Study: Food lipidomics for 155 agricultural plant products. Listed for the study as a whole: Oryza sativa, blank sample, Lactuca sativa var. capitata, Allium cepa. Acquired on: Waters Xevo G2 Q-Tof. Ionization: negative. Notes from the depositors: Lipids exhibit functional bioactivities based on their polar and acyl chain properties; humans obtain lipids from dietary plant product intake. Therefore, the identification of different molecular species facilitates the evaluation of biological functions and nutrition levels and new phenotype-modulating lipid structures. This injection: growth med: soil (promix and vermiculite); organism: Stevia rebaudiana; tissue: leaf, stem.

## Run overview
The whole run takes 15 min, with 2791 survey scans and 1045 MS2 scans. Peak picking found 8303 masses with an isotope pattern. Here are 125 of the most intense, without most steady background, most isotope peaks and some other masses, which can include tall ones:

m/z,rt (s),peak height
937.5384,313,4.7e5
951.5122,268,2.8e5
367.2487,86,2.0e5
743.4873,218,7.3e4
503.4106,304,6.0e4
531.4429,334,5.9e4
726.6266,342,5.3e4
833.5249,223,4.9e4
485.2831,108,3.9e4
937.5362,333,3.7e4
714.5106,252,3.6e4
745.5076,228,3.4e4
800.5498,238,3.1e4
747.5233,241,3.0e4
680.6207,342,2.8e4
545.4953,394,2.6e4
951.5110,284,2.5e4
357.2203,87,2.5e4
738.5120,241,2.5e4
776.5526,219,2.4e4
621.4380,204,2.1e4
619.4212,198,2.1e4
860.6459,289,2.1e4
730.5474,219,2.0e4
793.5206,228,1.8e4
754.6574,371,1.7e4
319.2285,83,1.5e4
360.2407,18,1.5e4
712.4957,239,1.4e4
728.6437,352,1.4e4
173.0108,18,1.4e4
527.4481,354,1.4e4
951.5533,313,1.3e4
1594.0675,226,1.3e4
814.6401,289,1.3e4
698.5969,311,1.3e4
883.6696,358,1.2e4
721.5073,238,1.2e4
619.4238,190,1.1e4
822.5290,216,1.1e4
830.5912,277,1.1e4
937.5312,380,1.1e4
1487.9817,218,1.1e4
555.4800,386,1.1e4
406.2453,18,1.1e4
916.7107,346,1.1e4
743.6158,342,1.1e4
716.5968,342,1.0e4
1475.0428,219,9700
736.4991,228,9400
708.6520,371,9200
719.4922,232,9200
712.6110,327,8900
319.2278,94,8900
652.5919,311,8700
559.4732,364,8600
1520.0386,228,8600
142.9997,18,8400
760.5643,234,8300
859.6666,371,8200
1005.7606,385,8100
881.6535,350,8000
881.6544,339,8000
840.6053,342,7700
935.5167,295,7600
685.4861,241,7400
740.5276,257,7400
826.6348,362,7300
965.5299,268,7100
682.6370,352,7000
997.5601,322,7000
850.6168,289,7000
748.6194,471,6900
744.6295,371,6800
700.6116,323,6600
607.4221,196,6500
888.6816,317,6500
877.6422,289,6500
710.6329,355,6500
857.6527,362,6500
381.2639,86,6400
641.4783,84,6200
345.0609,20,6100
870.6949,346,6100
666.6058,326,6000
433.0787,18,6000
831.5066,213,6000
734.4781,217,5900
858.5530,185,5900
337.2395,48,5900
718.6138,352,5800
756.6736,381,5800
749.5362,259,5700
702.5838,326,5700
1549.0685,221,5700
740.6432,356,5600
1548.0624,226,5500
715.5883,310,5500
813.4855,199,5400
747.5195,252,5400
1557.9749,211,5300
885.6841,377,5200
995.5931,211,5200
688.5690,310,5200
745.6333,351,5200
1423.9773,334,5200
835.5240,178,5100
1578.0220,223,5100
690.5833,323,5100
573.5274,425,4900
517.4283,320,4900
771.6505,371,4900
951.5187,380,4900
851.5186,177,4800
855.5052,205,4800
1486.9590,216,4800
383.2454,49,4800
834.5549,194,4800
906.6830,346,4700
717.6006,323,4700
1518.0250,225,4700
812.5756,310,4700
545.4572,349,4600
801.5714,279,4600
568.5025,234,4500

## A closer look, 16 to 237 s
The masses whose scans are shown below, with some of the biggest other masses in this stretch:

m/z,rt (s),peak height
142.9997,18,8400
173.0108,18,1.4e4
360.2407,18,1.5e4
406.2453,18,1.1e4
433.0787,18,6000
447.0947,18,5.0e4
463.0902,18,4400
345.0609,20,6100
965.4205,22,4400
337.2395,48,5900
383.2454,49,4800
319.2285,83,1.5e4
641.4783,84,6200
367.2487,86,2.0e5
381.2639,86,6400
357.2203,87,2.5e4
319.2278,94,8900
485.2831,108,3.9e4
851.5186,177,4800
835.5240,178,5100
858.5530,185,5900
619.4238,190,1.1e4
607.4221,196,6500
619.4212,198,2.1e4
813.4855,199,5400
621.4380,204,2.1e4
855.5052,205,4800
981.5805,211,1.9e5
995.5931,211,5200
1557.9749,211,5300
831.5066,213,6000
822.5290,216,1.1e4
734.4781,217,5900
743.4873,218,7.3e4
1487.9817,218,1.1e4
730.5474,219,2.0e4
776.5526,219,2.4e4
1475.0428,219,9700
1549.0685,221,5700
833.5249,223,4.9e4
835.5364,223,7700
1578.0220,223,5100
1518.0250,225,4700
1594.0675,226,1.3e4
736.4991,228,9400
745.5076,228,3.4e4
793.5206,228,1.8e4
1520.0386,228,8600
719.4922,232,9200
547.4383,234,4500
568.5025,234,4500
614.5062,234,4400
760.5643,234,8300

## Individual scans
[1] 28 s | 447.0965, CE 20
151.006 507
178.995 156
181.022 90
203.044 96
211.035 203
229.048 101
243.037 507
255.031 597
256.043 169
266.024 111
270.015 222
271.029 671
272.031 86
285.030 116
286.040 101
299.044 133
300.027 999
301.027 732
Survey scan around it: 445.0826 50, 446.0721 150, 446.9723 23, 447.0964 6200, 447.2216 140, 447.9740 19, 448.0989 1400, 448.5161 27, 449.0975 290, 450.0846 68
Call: [M-H]- of C21H20O11; a weak lead is quercitrin, CC1OC(Oc2c(-c3ccc(O)c(O)c3)oc3cc(O)cc(O)c3c2=O)C(O)C(O)C1O or something close to it. Likely class: Flavonoids.
Annotated peaks: 299.044 C12H11O9-; 271.029 C7H11O11-; 243.037 C6H11O10-
Ranked candidates for C21H20O11 [M-H]-: 0.04 CC1OC(O)C(O)C(O)C1Oc1c(-c2ccc(O)c(O)c2)oc2cc(O)cc(O)c2c1=O; 0.04 quercitrin, CC1OC(Oc2c(-c3ccc(O)c(O)c3)oc3cc(O)cc(O)c3c2=O)C(O)C(O)C1O; 0.03 O=c1c(OC2CC(O)C(O)C(CO)O2)c(-c2ccc(O)c(O)c2)oc2cc(O)cc(O)c12; 0.89 something else

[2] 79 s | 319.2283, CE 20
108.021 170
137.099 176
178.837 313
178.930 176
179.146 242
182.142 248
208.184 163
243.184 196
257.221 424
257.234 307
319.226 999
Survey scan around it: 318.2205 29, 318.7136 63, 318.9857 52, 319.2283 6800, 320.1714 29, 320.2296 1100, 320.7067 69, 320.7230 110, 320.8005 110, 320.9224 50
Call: Best ion formula, uncertain: C20H31O3-. A better scan would help confirm this.

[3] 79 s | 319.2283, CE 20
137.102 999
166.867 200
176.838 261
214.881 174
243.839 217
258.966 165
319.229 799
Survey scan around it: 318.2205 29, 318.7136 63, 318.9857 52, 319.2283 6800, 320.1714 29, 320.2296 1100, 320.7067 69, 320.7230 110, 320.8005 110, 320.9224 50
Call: Best ion formula, uncertain: C20H31O3-. A better scan would help confirm this. Some main peaks are unassigned, so the spectrum may be mixed.

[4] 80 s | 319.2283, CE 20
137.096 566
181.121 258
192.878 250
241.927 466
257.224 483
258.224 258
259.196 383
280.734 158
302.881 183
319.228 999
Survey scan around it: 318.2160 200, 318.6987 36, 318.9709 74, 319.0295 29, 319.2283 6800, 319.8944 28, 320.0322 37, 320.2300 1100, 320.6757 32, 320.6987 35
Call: Best ion formula, uncertain: C20H31O3-. A better scan would help confirm this. Some main peaks are unassigned, so the spectrum may be mixed.

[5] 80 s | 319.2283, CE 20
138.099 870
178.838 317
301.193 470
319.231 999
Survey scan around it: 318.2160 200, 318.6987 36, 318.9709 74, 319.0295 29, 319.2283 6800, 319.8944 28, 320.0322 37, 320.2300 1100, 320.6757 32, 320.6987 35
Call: Best ion formula, uncertain: C20H31O3-. A better scan would help confirm this. Some main peaks are unassigned, so the spectrum may be mixed.

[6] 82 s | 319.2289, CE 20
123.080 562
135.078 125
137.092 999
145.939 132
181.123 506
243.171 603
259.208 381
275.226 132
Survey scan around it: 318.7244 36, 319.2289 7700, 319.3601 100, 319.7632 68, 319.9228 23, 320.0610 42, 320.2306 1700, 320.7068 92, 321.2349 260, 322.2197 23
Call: Best ion formula, uncertain: C20H31O3-. Some main peaks are unassigned, so the spectrum may be mixed.

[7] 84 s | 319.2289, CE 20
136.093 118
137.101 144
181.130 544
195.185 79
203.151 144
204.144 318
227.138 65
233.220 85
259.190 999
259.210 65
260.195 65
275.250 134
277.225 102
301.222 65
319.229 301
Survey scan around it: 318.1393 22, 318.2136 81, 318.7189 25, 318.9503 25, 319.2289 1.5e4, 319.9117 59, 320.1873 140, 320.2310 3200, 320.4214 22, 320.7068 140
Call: Best ion formula, uncertain: C20H31O3-. A better scan would help confirm this. Some main peaks are unassigned, so the spectrum may be mixed.

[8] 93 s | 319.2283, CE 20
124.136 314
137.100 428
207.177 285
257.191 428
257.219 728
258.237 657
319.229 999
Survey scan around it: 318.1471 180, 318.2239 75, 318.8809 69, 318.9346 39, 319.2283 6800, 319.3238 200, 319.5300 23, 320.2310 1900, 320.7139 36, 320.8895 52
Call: Best ion formula, uncertain: C20H31O3-. A better scan would help confirm this.

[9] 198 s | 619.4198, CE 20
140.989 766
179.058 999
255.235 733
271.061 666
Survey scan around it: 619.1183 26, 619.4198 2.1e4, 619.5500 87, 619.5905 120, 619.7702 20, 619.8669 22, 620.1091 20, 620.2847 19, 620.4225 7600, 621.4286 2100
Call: Best ion formula, uncertain: C36H59O8-. A better scan would help confirm this.
Annotated peaks: 271.061 C15H11O5-; 255.235 C16H31O2-; 179.058 C6H11O6-

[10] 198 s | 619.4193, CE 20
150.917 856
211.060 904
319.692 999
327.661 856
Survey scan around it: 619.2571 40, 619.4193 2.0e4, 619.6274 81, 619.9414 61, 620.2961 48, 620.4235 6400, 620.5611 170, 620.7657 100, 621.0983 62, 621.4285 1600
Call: Best ion formula, uncertain: C36H59O8-. A better scan would help confirm this. Some main peaks are unassigned, so the spectrum may be mixed.

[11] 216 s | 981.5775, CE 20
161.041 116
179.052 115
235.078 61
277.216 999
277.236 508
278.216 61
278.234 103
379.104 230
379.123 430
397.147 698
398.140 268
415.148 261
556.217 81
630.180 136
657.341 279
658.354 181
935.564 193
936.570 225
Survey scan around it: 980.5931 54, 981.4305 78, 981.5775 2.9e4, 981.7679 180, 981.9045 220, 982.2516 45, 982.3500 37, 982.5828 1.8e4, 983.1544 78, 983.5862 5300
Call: Best ion formula, uncertain: C52H86O15P-.
Annotated peaks: 935.564 C51H84O13P- loss of CH2O2; 657.341 C33H54O11P-; 277.216 C18H29O2-; 235.078 C16H11O2-; 179.052 C13H7O-

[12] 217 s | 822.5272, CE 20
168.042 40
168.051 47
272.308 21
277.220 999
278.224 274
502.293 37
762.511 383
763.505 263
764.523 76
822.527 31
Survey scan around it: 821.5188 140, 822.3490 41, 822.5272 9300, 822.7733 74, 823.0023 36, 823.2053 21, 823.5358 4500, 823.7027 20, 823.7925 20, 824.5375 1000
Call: A weak lead: PC 36:6, C44H76NO8P, [M+HCOO]-.
Annotated peaks: 822.527 C45H77NO10P- (precursor); 764.523 C43H75NO8P- loss of C2H2O2; 762.511 C43H73NO8P- loss of C2H4O2; 277.220 C18H29O2-; 168.051 C4H10NO6-

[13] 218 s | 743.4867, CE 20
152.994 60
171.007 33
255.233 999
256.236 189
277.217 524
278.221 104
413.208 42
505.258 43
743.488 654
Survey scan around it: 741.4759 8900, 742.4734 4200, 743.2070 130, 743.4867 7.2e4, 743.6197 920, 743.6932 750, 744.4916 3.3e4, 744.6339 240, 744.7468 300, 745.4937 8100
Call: Composition C40H72O10P-; not identified further. Likely class: Glycerophospholipids.
Annotated peaks: 743.488 C40H72O10P- (precursor); 505.258 C24H42O9P-; 413.208 C21H34O6P-; 277.217 C18H29O2-; 255.233 C16H31O2-

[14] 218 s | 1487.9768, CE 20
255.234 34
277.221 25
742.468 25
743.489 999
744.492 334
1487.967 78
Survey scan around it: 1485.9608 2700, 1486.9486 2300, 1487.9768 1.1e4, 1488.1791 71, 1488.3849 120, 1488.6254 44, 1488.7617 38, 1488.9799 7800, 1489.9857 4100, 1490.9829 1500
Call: Composition C80H145O20P2-; not identified further. Another ion of the same compound would help confirm this. Some main peaks are unassigned, so the spectrum may be mixed.

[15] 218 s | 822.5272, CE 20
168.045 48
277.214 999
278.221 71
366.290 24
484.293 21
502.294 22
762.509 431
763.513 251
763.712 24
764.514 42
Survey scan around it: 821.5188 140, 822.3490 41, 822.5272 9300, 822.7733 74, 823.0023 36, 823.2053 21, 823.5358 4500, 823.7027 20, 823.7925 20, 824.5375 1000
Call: Composition C45H77NO10P-; not identified further. Some main peaks are unassigned, so the spectrum may be mixed.

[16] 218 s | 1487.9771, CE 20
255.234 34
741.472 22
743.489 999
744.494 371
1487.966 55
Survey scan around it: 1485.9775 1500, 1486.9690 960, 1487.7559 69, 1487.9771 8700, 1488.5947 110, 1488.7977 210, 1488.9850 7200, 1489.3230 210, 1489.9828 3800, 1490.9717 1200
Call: Composition C80H145O20P2-; not identified further. Another ion of the same compound would help confirm this. Some main peaks are unassigned, so the spectrum may be mixed.

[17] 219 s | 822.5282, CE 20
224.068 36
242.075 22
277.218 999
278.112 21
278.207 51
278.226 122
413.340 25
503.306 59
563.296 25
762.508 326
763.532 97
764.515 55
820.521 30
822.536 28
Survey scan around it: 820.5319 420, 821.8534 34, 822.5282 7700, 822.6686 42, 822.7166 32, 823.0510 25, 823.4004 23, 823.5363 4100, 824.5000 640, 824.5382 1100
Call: A weak lead: PC 36:6, C44H76NO8P, [M+HCOO]-.
Annotated peaks: 822.536 C45H77NO10P- (precursor); 762.508 C43H73NO8P- loss of C2H4O2; 503.306 C29H43O7-; 277.218 C18H29O2-

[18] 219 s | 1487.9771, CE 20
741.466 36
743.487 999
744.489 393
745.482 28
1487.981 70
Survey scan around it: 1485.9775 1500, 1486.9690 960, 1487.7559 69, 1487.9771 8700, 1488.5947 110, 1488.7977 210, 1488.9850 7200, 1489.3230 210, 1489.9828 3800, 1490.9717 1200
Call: Composition C80H145O20P2-; not identified further. Another ion of the same compound would help confirm this. Some main peaks are unassigned, so the spectrum may be mixed.

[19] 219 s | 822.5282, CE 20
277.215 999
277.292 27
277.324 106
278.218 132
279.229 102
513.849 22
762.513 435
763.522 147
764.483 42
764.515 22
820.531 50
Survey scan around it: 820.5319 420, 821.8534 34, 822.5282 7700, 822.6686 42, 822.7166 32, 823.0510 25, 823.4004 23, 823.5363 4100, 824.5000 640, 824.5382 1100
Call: Composition C45H77NO10P-; not identified further.

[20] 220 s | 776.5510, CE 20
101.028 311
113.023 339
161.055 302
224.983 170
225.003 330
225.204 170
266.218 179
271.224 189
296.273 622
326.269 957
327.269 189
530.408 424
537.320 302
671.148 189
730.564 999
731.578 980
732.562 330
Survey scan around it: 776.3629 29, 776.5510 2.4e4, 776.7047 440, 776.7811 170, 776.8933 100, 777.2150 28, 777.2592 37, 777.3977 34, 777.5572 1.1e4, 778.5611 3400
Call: Best ion formula, uncertain: C41H78NO12-. A better scan would help confirm this.

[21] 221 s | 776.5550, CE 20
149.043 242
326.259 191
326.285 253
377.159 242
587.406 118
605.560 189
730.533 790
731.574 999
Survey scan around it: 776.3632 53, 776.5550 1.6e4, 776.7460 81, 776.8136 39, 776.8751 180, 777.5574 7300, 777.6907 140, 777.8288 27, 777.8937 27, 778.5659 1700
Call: Best ion formula, uncertain: C41H78NO12-. A better scan would help confirm this. Some main peaks are unassigned, so the spectrum may be mixed.

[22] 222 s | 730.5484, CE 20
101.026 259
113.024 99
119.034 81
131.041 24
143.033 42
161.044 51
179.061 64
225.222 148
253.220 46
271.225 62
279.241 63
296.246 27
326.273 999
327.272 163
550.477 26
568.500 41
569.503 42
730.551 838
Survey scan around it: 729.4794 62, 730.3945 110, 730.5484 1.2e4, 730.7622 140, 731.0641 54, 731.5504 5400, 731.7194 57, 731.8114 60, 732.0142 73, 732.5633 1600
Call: A weak lead: HexCer 34:1;O4, C40H77NO10, [M-H]-.
Annotated peaks: 730.551 C40H76NO10- (precursor); 568.500 C34H66NO5-; 327.272 C23H35O-; 326.273 C19H36NO3-; 253.220 C16H29O2-; 225.222 C15H29O-; 119.034 C4H7O4-; 113.024 C5H5O3-

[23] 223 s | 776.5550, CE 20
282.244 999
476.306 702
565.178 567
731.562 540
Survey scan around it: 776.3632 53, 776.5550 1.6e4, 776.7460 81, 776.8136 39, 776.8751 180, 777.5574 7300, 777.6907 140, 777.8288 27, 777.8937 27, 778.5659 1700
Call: Comes out with scan 22, and the two masses fit one molecule, C40H77NO10, as [M-H]- there and [M+HCOO]- here. So this ion is probably C41H78NO12-.
Annotated peaks: 282.244 C17H32NO2-

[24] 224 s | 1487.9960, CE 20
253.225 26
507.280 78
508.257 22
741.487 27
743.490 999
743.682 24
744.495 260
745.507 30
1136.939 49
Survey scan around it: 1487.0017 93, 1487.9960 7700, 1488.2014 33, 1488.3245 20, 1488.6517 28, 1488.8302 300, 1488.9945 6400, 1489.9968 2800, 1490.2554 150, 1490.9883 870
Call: Best ion formula, uncertain: C80H145O20P2-. Another ion of the same compound would help confirm this. Some main peaks are unassigned, so the spectrum may be mixed.

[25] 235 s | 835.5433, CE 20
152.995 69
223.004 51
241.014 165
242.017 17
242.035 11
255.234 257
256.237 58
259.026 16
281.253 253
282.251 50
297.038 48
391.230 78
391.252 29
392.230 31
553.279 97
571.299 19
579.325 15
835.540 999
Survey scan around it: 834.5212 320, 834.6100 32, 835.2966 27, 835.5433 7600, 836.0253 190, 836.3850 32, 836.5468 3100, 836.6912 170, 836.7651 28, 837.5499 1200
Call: Ion C43H80O13P-, likely [M-H]- of C43H81O13P; structure open. Likely class: Glycerophospholipids.
Annotated peaks: 835.540 C43H80O13P- (precursor); 553.279 C25H46O11P-; 391.252 C23H35O5-; 297.038 C9H14O9P-; 259.026 C13H7O6-; 255.234 C16H31O2-; 152.995 C3H6O5P-

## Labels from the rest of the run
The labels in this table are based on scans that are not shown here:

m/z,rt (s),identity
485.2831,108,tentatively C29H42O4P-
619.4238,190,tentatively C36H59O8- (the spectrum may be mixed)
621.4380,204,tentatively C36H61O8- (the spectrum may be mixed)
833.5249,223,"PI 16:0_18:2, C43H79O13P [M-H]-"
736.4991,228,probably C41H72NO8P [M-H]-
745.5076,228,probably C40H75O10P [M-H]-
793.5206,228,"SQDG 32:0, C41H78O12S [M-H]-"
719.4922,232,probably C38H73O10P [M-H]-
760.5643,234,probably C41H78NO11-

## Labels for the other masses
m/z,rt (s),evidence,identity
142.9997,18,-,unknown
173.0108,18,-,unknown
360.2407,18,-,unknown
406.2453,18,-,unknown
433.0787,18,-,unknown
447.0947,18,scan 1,"tentatively quercitrin or an isomer, C21H20O11 [M-H]-"
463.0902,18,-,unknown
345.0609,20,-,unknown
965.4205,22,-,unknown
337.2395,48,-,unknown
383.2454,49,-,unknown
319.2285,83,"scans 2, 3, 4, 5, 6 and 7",tentatively C20H31O3-
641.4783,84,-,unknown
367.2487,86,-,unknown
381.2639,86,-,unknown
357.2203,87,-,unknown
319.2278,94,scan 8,tentatively C20H31O3-
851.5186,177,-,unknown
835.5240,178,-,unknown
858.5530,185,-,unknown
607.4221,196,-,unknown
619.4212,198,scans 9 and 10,tentatively C36H59O8-
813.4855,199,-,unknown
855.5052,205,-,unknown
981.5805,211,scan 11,tentatively C52H86O15P-
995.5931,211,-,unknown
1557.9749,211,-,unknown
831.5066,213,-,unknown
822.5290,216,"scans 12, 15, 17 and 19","tentatively PC 36:6, C44H76NO8P [M+HCOO]-"
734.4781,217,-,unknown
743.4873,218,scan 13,C40H72O10P-
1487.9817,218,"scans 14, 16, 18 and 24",probably C80H145O20P2- (the spectrum may be mixed)
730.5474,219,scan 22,"tentatively HexCer 34:1;O4, C40H77NO10 [M-H]-"
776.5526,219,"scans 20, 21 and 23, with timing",probably [M+HCOO]- of the molecule that gives 730.5474 (tentatively HexCer 34:1;O4)
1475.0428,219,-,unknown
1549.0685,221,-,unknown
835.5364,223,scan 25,probably C43H81O13P [M-H]-
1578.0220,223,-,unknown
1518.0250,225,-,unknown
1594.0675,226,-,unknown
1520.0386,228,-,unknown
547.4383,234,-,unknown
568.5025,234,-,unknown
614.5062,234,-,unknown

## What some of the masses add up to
- At 219 s, 2 masses probably come from one molecule, tentatively HexCer 34:1;O4 (C40H77NO10): 730.5474 [M-H]- and 776.5526 [M+HCOO]-.